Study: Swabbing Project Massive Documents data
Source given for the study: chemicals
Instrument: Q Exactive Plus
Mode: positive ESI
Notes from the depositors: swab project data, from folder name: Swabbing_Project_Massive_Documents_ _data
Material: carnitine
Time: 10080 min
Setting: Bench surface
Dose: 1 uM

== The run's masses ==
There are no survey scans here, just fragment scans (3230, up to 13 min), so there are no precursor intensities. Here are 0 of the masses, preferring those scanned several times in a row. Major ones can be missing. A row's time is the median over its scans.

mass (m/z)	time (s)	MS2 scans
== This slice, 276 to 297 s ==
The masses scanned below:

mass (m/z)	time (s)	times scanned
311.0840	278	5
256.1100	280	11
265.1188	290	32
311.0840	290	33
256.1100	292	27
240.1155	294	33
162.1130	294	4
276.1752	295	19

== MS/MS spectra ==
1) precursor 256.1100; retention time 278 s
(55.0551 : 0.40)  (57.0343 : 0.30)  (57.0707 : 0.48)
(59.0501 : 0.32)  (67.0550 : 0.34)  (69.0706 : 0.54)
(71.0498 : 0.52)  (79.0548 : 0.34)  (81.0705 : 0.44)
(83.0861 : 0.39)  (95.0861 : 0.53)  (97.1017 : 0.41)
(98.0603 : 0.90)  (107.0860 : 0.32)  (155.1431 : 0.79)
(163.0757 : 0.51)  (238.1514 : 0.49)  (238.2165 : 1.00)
C13H19ClNO2+; most likely C13H18ClNO2 as [M+H]+. No structure assigned. A better scan would help confirm this.
Assigned peaks: 163.0757 C10H11O2+ loss of C3H8ClN | 155.1431 C10H19O+ loss of C3ClNO | 107.0860 C8H11+ loss of C5H8ClNO2 | 98.0603 C5H8NO+ loss of C8H11ClO | 97.1017 C7H13+ loss of C6H6ClNO2 | 95.0861 C7H11+ loss of C6H8ClNO2 | 83.0861 C6H11+ loss of C7H8ClNO2 | 81.0705 C6H9+ loss of C7H10ClNO2 | 79.0548 C6H7+ loss of C7H12ClNO2 | 71.0498 C4H7O+ loss of C9H12ClNO | 69.0706 C5H9+ loss of C8H10ClNO2 | 67.0550 C5H7+ loss of C8H12ClNO2 | 59.0501 C3H7O+ loss of C10H12ClNO | 57.0707 C4H9+ loss of C9H10ClNO2 | 57.0343 C3H5O+ loss of C10H14ClNO | 55.0551 C4H7+

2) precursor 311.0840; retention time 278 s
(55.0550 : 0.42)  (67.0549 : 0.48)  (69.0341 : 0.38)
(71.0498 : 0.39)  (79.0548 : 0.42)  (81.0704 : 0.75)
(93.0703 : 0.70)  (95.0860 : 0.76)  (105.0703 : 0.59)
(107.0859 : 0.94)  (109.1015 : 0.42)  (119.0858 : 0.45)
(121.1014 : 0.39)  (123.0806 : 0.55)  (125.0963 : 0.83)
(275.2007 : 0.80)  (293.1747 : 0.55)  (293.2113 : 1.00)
Small ions: 119.0858 C9H11+, 109.1015 C8H13+, 107.0859 C8H11+, 105.0703 C8H9+, 95.0860 C7H11+, 93.0703 C7H9+, 81.0704 C6H9+, 79.0548 C6H7+, 71.0498 C4H7O+, 69.0341 C4H5O+, 67.0549 C5H7+, 55.0550 C4H7+.

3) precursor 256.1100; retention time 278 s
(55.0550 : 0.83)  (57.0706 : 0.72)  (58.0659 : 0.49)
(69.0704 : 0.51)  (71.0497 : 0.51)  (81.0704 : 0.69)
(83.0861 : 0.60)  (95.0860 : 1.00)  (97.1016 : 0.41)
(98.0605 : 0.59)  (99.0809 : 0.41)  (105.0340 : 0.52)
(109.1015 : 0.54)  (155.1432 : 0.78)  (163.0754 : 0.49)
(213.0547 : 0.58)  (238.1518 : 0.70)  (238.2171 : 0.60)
C13H19ClNO2+; most likely C13H18ClNO2 as [M+H]+. No structure assigned. A better scan would help confirm this.
Assigned peaks: 213.0547 C10H12ClNO2+• | 163.0754 C10H11O2+ loss of C3H8ClN | 155.1432 C10H19O+ loss of C3ClNO | 109.1015 C8H13+ loss of C5H6ClNO2 | 105.0340 C7H5O+ loss of C6H14ClNO | 99.0809 C6H11O+ loss of C7H8ClNO | 98.0605 C5H8NO+ loss of C8H11ClO | 97.1016 C7H13+ loss of C6H6ClNO2 | 95.0860 C7H11+ loss of C6H8ClNO2 | 83.0861 C6H11+ loss of C7H8ClNO2 | 81.0704 C6H9+ loss of C7H10ClNO2 | 71.0497 C4H7O+ loss of C9H12ClNO | 69.0704 C5H9+ loss of C8H10ClNO2 | 58.0659 C3H8N+ loss of C10H11ClO2 | 57.0706 C4H9+ loss of C9H10ClNO2 | 55.0550 C4H7+

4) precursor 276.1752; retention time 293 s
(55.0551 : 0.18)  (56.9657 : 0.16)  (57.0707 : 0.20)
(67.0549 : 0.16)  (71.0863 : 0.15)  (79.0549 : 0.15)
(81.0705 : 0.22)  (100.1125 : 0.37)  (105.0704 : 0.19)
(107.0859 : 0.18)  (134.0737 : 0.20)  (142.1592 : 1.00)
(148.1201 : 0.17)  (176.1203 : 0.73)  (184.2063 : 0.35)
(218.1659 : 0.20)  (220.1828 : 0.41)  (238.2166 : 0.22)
Ion formula probably C20H22N+. A better scan would help confirm this.

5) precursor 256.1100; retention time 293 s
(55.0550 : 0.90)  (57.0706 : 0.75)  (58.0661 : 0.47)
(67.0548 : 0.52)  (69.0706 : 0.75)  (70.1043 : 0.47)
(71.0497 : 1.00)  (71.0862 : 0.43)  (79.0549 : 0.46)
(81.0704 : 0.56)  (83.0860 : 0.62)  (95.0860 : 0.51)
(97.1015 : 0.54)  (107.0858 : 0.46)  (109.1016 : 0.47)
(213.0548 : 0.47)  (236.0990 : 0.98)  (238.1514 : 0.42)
Ion formula probably C13H19ClNO2+. A better scan would help confirm this.
Assigned peaks: 213.0548 C10H12ClNO2+• | 109.1016 C8H13+ loss of C5H6ClNO2 | 107.0858 C8H11+ loss of C5H8ClNO2 | 97.1015 C7H13+ loss of C6H6ClNO2 | 95.0860 C7H11+ loss of C6H8ClNO2 | 83.0860 C6H11+ loss of C7H8ClNO2 | 81.0704 C6H9+ loss of C7H10ClNO2 | 79.0549 C6H7+ loss of C7H12ClNO2 | 71.0862 C5H11+ loss of C8H8ClNO2 | 71.0497 C4H7O+ loss of C9H12ClNO | 69.0706 C5H9+ loss of C8H10ClNO2 | 67.0548 C5H7+ loss of C8H12ClNO2 | 58.0661 C3H8N+ loss of C10H11ClO2 | 57.0706 C4H9+ loss of C9H10ClNO2 | 55.0550 C4H7+

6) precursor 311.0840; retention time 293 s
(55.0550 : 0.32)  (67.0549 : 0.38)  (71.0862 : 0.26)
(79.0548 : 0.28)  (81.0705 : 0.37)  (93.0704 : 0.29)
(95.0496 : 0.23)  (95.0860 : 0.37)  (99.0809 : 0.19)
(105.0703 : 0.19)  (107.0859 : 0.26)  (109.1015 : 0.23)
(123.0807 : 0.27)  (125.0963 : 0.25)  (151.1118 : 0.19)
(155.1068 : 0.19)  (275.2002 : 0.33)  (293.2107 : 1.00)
Ion formula probably C12H15N4O4S+. A better scan would help confirm this.
Assigned peaks: 155.1068 C9H15O2+ loss of C3N4O2S | 151.1118 C10H15O+ loss of C2N4O3S | 125.0963 C8H13O+ loss of C4H2N4O3S | 123.0807 C8H11O+ loss of C4H4N4O3S | 109.1015 C8H13+ | 107.0859 C8H11+ | 105.0703 C8H9+ | 99.0809 C6H11O+ | 95.0860 C7H11+ | 95.0496 C6H7O+ | 93.0704 C7H9+ | 81.0705 C6H9+ | 79.0548 C6H7+ | 71.0862 C5H11+ | 67.0549 C5H7+ | 55.0550 C4H7+

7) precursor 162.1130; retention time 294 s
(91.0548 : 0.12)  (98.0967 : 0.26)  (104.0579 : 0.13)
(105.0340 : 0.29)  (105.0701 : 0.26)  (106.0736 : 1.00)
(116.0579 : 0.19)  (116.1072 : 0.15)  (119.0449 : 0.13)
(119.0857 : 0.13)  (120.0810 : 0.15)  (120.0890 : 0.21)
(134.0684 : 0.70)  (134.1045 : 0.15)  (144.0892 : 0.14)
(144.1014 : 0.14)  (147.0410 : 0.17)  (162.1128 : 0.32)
Composition C7H16NO3+; not identified further. A better scan would help confirm this. Much of the strong signal is not assigned to this ion.

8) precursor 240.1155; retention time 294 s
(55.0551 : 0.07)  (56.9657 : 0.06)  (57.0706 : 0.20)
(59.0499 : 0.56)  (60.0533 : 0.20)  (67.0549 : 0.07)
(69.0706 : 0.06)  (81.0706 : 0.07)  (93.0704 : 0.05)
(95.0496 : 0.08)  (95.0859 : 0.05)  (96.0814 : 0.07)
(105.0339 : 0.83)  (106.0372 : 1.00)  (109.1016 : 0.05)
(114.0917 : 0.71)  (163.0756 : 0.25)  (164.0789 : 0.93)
Small ions: 109.1016 C8H13+, 96.0814 C6H10N+, 95.0859 C7H11+, 93.0704 C7H9+, 81.0706 C6H9+, 69.0706 C5H9+, 67.0549 C5H7+, 59.0499 C3H7O+, 57.0706 C4H9+, 55.0551 C4H7+.

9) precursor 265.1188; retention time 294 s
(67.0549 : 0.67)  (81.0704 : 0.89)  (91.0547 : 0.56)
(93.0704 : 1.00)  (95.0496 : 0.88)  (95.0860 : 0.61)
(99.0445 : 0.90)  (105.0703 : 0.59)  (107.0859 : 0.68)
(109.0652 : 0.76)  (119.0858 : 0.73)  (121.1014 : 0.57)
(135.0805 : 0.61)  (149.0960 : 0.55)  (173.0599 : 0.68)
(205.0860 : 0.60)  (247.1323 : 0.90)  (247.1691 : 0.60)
[M+H]+ of C13H16N2O4, probably Phenylacetylglutamine, NC(=O)CCC(NC(=O)Cc1ccccc1)C(=O)O. Class: Carboxylic acids and derivatives. A better scan would help confirm this.
Possible structures for C13H16N2O4 [M+H]+ (probability): 0.73 Phenylacetylglutamine, NC(=O)CCC(NC(=O)Cc1ccccc1)C(=O)O | 0.03 2-amino-5-oxo-5-[(2-phenylacetyl)amino]pentanoic acid, NC(CCC(=O)NC(=O)Cc1ccccc1)C(=O)O | 0.24 not listed
Assigned peaks: 205.0860 C12H13O3+ loss of CH4N2O | 173.0599 C11H9O2+ loss of C2H8N2O2 | 149.0960 C10H13O+ loss of C3H4N2O3 | 135.0805 C9H11O+ loss of C4H6N2O3 | 121.1014 C9H13+ loss of C4H4N2O4 | 119.0858 C9H11+ loss of C4H6N2O4 | 109.0652 C7H9O+ loss of C6H8N2O3 | 107.0859 C8H11+ loss of C5H6N2O4 | 105.0703 C8H9+ loss of C5H8N2O4 | 99.0445 C5H7O2+ loss of C8H10N2O2 | 95.0860 C7H11+ loss of C6H6N2O4 | 95.0496 C6H7O+ loss of C7H10N2O3 | 93.0704 C7H9+ (piece *Cc1ccccc1) | 91.0547 C7H7+ benzyl/tropylium | 81.0704 C6H9+ loss of C7H8N2O4 | 67.0549 C5H7+ loss of C8H10N2O4

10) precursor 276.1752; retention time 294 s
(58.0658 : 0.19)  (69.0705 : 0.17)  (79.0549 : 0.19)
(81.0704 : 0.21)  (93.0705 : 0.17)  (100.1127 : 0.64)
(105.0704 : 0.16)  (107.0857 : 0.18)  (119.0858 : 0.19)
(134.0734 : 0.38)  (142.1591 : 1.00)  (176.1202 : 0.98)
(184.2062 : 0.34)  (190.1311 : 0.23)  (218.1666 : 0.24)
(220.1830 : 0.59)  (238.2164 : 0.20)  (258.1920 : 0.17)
Ion formula probably C20H22N+. A better scan would help confirm this.

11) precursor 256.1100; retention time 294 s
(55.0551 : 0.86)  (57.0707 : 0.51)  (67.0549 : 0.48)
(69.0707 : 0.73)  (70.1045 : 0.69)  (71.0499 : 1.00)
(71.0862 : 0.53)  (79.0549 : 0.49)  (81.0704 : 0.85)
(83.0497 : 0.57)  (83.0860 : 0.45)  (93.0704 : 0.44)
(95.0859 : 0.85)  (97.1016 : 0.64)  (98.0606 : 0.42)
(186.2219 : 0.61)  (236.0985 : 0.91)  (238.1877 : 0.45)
Ion formula probably C13H19ClNO2+. A better scan would help confirm this.
Assigned peaks: 98.0606 C5H8NO+ loss of C8H11ClO | 97.1016 C7H13+ loss of C6H6ClNO2 | 95.0859 C7H11+ loss of C6H8ClNO2 | 93.0704 C7H9+ loss of C6H10ClNO2 | 83.0860 C6H11+ loss of C7H8ClNO2 | 83.0497 C5H7O+ loss of C8H12ClNO | 81.0704 C6H9+ loss of C7H10ClNO2 | 79.0549 C6H7+ loss of C7H12ClNO2 | 71.0862 C5H11+ loss of C8H8ClNO2 | 71.0499 C4H7O+ loss of C9H12ClNO | 69.0707 C5H9+ loss of C8H10ClNO2 | 67.0549 C5H7+ loss of C8H12ClNO2 | 57.0707 C4H9+ loss of C9H10ClNO2 | 55.0551 C4H7+

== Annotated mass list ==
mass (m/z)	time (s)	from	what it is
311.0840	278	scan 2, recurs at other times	unknown (perhaps background, or a peak's tail)
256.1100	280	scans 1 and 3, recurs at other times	probably C13H18ClNO2 [M+H]+ (perhaps background, or a peak's tail)
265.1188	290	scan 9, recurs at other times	likely Phenylacetylglutamine, C13H16N2O4 [M+H]+ (perhaps background, or a peak's tail)
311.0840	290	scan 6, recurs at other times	tentatively C12H15N4O4S+ (perhaps background, or a peak's tail)
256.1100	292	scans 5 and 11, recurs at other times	tentatively C13H19ClNO2+ (perhaps background, or a peak's tail)
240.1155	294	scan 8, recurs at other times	unknown (perhaps background, or a peak's tail)
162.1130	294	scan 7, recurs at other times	probably C7H16NO3+ (the spectrum may be mixed) (perhaps background, or a peak's tail)
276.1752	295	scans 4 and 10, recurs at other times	tentatively C20H22N+ (perhaps background, or a peak's tail)